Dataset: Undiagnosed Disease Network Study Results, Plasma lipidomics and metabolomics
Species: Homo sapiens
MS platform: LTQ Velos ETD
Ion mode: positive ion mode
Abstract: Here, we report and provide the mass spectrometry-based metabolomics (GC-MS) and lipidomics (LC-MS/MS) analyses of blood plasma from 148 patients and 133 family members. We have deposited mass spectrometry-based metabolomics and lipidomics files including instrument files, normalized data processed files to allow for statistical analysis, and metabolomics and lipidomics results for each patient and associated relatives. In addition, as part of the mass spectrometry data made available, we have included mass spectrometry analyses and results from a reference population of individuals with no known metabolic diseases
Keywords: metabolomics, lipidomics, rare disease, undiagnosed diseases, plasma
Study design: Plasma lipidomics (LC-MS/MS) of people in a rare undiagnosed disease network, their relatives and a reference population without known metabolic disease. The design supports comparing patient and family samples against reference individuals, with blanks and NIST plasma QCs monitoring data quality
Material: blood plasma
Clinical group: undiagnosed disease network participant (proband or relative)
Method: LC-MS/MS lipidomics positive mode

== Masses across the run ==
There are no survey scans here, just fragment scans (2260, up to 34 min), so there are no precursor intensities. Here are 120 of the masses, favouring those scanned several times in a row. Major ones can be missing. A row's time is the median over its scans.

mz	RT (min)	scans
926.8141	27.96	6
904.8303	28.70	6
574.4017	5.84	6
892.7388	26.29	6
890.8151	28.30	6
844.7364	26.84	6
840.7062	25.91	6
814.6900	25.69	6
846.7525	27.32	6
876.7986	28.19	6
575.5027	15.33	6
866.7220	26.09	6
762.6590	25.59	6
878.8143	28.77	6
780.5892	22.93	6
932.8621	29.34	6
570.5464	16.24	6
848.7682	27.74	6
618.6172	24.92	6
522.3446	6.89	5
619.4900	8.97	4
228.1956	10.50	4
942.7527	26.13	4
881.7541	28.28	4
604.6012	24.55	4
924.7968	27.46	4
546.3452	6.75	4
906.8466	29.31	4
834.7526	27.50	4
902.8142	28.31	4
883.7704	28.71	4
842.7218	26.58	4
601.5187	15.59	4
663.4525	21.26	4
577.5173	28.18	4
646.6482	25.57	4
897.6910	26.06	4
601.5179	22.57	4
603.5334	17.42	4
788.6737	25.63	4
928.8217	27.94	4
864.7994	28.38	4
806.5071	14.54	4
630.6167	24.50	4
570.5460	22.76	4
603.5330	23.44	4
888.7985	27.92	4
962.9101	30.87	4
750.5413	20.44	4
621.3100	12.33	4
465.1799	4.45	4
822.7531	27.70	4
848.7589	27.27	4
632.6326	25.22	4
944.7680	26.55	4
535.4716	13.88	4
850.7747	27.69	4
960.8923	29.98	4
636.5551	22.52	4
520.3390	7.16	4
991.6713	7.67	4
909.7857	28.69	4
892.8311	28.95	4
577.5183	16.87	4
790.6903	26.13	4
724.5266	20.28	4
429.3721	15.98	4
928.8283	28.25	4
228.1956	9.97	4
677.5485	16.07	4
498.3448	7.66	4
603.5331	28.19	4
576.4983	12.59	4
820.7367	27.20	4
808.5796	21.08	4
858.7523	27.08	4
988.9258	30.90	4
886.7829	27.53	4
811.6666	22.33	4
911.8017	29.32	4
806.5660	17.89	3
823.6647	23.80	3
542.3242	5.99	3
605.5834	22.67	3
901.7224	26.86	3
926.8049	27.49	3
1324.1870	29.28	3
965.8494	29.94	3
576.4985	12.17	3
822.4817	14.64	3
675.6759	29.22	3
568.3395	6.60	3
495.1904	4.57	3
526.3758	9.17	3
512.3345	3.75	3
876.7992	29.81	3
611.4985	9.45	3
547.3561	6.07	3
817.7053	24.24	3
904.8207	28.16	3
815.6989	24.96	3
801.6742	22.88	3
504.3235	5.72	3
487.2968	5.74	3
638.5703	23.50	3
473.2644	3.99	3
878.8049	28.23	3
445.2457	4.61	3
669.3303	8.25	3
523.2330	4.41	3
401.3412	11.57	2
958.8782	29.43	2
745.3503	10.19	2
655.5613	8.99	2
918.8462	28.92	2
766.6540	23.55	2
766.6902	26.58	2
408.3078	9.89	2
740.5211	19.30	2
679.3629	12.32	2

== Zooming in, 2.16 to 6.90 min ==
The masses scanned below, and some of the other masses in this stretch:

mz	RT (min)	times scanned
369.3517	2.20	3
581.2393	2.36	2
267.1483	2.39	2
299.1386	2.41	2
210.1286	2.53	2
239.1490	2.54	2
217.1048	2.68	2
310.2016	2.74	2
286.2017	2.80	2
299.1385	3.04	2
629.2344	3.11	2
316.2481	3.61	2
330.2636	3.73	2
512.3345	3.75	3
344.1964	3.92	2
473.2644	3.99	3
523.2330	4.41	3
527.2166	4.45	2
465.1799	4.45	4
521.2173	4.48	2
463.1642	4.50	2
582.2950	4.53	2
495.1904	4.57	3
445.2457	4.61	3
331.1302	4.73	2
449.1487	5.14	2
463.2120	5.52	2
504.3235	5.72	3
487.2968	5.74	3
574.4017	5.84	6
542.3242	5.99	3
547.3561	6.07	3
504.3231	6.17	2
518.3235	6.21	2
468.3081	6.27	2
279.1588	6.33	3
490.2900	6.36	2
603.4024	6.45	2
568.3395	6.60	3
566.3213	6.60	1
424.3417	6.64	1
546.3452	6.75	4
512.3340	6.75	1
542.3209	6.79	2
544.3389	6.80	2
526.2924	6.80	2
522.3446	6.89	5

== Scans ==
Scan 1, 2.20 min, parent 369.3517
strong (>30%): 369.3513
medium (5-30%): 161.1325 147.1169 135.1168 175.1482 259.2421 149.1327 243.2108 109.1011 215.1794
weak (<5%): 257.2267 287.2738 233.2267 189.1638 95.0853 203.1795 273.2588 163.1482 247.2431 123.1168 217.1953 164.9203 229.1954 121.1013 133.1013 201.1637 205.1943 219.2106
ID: Ion formula C27H45+; adduct and structure open.
Fragment ions:
  369.3513: precursor
  287.2738: C21H35+ (C6H10 lost)
  273.2588: C20H33+ (C7H12 lost)
  259.2421: C19H31+
  257.2267: C19H29+
  243.2108: C18H27+
  233.2267: C17H29+
  229.1954: C17H25+
  219.2106: C16H27+
  217.1953: C16H25+
  215.1794: C16H23+
  205.1943: C15H25+
  203.1795: C15H23+
  201.1637: C15H21+
  189.1638: C14H21+
  175.1482: C13H19+
  163.1482: C12H19+
  161.1325: C12H17+
  149.1327: C11H17+
  147.1169: C11H15+
  135.1168: C10H15+
  133.1013: C10H13+
  123.1168: C9H15+
  121.1013: C9H13+
  109.1011: C8H13+
  95.0853: C7H11+

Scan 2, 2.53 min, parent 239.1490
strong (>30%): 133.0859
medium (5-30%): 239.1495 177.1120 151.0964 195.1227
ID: pentaethylene glycol, OCCOCCOCCOCCOCCO; C10H22O6, [M+H]+. No standard was run.
Fragment ions:
  239.1495: precursor
  195.1227: C8H19O5+ (C2H4O lost)
  177.1120: C8H17O4+ (C2H6O2 lost)
  151.0964: C6H15O4+ (C4H8O2 lost)
  133.0859: C6H13O3+
Structure candidates for C10H22O6 [M+H]+, most likely first:
  pentaethylene glycol, OCCOCCOCCOCCOCCO 0.93
  none of these 0.07

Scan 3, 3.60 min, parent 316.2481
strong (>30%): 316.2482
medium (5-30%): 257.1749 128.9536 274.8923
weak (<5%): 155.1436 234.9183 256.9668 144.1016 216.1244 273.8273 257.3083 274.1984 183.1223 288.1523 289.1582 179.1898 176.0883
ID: Ion formula C17H34NO4+; adduct and structure open.
Fragment ions:
  316.2482: precursor
  257.1749: C14H25O4+ (C3H9N lost)
  155.1436: C10H19O+
  144.1016: C7H14NO2+

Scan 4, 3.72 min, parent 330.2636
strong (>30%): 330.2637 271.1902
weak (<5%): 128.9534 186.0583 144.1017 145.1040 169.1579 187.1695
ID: Ion formula C18H36NO4+; adduct and structure open.
Fragment ions:
  330.2637: precursor
  271.1902: C15H27O4+ (C3H9N lost)
  169.1579: C11H21O+
  144.1017: C7H14NO2+

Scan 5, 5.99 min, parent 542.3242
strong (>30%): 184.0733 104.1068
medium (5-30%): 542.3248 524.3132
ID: Fragments are those of a lysophosphatidylcholine. Mass fits LPC 20:5, C28H48NO7P, as [M+H]+. The chain is known only by its carbons and double bonds.
Fragment ions:
  542.3248: precursor
  524.3132: C28H47NO6P+ (H2O lost)
  184.0733: C5H15NO4P+
  104.1068: C5H14NO+

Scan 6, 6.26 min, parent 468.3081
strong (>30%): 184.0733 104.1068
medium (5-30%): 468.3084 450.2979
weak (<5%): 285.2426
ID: Level 3: LPC 14:0 | C22H46NO7P | [M+H]+.
Fragment ions:
  468.3084: precursor
  450.2979: C22H45NO6P+ (H2O lost)
  285.2426: C17H33O3+
  184.0733: C5H15NO4P+
  104.1068: C5H14NO+

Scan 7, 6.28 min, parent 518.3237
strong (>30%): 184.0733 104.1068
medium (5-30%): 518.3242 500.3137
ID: Fragments are those of a lysophosphatidylcholine. Mass fits LPC 18:3, C26H48NO7P, as [M+H]+.
Fragment ions:
  518.3242: precursor
  500.3137: C26H47NO6P+ (H2O lost)
  184.0733: C5H15NO4P+
  104.1068: C5H14NO+

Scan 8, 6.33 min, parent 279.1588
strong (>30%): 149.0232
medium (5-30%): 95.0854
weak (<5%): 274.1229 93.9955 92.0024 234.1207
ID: Ion C16H23O4+, likely [M+H]+ of C16H22O4; structure open.
Fragment ions:
  149.0232: C8H5O3+
  95.0854: C7H11+

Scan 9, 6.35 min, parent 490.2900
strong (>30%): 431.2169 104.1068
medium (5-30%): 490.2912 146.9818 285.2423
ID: LPC 14:0, C22H46NO7P, [M+Na]+ (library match). The spectrum gives chain length, not branching or attachment site.
Fragment ions:
  490.2912: precursor
  431.2169: C19H37NaO7P+ (C3H9N lost)
  285.2423: C17H33O3+
  146.9818: C2H5NaO4P+
  104.1068: C5H14NO+

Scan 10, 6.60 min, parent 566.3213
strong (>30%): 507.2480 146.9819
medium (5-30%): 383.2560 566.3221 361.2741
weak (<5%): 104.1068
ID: Likely the lipid LPC 20:4 (C28H50NO7P, [M+Na]+).
Fragment ions:
  566.3221: precursor
  507.2480: C25H41NaO7P+ (C3H9N lost)
  361.2741: C23H37O3+
  146.9819: C2H5NaO4P+
  104.1068: C5H14NO+

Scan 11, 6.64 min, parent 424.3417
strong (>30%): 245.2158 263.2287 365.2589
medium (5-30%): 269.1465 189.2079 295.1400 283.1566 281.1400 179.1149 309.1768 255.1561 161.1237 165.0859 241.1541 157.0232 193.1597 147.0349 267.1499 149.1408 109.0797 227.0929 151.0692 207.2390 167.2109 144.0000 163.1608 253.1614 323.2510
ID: Tentative composition C25H46NO4+. This scan alone may not settle the call.

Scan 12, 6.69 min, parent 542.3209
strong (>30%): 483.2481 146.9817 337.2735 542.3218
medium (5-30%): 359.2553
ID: Ion C26H50NNaO7P+, likely [M+Na]+ of C26H50NO7P; structure open.
Fragment ions:
  542.3218: precursor
  483.2481: C23H41NaO7P+ (C3H9N lost)
  359.2553: C21H36NaO3+
  337.2735: C21H37O3+
  146.9817: C2H5NaO4P+

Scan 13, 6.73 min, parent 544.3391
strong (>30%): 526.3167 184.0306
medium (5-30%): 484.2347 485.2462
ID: Tentative composition C28H51NO7P+. This scan alone may not settle the call. Much of the strong signal is not assigned to this ion.

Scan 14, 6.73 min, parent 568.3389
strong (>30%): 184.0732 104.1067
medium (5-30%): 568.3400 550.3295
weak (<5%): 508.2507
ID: LPC 22:6, C30H50NO7P, [M+H]+; lysophosphatidylcholine by its class-specific fragments.
Fragment ions:
  568.3400: precursor
  550.3295: C30H49NO6P+ (H2O lost)
  184.0732: C5H15NO4P+
  104.1067: C5H14NO+

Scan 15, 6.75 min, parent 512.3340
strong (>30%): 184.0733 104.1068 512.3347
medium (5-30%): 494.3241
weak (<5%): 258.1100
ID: Tentatively the lipid LPC 16:0;O (C24H50NO8P, [M+H]+).
Fragment ions:
  512.3347: precursor
  494.3241: C24H49NO7P+ (H2O lost)
  258.1100: C8H21NO6P+
  184.0733: C5H15NO4P+
  104.1068: C5H14NO+

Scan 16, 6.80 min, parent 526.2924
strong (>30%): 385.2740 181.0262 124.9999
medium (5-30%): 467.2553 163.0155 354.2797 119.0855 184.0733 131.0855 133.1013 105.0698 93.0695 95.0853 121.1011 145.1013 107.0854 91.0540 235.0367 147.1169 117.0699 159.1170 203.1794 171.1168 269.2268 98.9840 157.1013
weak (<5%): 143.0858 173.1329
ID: Ion formula C27H45NO7P+; adduct and structure open.
Fragment ions:
  467.2553: C25H40O6P+ (C2H5NO lost)
  385.2740: C25H37O3+
  354.2797: C24H36NO+
  269.2268: C20H29+
  235.0367: C8H12O6P+
  203.1794: C15H23+
  184.0733: C5H15NO4P+
  181.0262: C5H10O5P+
  173.1329: C13H17+
  171.1168: C13H15+
  163.0155: C5H8O4P+
  159.1170: C12H15+
  157.1013: C12H13+
  147.1169: C11H15+
  145.1013: C11H13+
  143.0858: C11H11+
  133.1013: C10H13+
  131.0855: C10H11+
  124.9999: C2H6O4P+
  121.1011: C9H13+
  119.0855: C9H11+
  117.0699: C9H9+
  107.0854: C8H11+
  105.0698: C8H9+
  98.9840: H4O4P+
  95.0853: C7H11+
  93.0695: C7H9+
  91.0540: C7H7+

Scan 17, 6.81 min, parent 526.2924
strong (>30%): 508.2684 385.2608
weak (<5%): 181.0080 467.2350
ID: Tentative composition C27H45NO7P+. This scan alone may not settle the call.

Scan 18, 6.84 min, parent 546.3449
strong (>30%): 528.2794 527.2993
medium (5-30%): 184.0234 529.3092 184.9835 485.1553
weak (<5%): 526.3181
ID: Ion formula C28H51NO7P+; adduct and structure open. The selected precursor is its M+2 isotope peak.

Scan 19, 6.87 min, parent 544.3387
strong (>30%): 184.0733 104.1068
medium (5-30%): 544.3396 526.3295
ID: Fragments are those of a lysophosphatidylcholine. Mass fits LPC 20:4, C28H50NO7P, as [M+H]+.
Fragment ions:
  544.3396: precursor
  526.3295: C28H49NO6P+ (H2O lost)
  184.0733: C5H15NO4P+
  104.1068: C5H14NO+

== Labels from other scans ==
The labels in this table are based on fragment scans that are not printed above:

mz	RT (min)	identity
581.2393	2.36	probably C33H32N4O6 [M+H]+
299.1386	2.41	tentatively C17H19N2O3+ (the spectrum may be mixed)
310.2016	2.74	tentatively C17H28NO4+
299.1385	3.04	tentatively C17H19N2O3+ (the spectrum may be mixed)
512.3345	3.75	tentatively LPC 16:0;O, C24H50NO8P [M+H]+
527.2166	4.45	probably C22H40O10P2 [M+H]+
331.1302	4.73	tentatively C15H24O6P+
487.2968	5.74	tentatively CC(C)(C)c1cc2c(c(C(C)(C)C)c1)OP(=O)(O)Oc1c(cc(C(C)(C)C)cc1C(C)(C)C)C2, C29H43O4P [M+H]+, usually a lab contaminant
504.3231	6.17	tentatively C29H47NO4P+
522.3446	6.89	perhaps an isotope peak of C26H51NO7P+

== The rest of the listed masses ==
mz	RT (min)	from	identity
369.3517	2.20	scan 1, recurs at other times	C27H45+ (perhaps background, or a peak's tail)
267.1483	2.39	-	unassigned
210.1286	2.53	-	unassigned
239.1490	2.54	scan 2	pentaethylene glycol, C10H22O6 [M+H]+, usually a lab contaminant
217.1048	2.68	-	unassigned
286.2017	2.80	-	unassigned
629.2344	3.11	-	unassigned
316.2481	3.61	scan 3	C17H34NO4+
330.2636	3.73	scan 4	C18H36NO4+
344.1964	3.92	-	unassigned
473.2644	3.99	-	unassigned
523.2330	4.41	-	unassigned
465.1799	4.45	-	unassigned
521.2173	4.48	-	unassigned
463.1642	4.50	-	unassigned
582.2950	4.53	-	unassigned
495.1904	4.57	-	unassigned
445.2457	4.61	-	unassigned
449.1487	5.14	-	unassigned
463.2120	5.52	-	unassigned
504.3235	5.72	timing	probably [M+NH4]+ of the molecule that gives 487.2968 (C29H43O4P), usually a lab contaminant
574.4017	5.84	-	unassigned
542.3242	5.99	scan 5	LPC 20:5, C28H48NO7P [M+H]+
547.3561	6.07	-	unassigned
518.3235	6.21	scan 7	LPC 18:3, C26H48NO7P [M+H]+
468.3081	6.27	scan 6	LPC 14:0, C22H46NO7P [M+H]+
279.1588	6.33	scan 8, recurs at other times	probably C16H22O4 [M+H]+ (perhaps background, or a peak's tail)
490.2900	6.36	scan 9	putatively LPC 14:0, C22H46NO7P [M+Na]+
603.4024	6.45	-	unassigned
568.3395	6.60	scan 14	LPC 22:6, C30H50NO7P [M+H]+
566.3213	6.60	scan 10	likely LPC 20:4, C28H50NO7P [M+Na]+
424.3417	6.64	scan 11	tentatively C25H46NO4+
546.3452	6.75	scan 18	perhaps an isotope peak of C28H51NO7P+
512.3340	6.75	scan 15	tentatively LPC 16:0;O, C24H50NO8P [M+H]+
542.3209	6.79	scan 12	probably C26H50NO7P [M+Na]+
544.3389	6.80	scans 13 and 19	LPC 20:4, C28H50NO7P [M+H]+
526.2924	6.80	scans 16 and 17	C27H45NO7P+

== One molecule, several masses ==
- At 5.74 min, 2 masses probably come from one molecule, tentatively CC(C)(C)c1cc2c(c(C(C)(C)C)c1)OP(=O)(O)Oc1c(cc(C(C)(C)C)cc1C(C)(C)C)C2 (C29H43O4P), usually a lab contaminant: 487.2968 [M+H]+ and 504.3235 [M+NH4]+.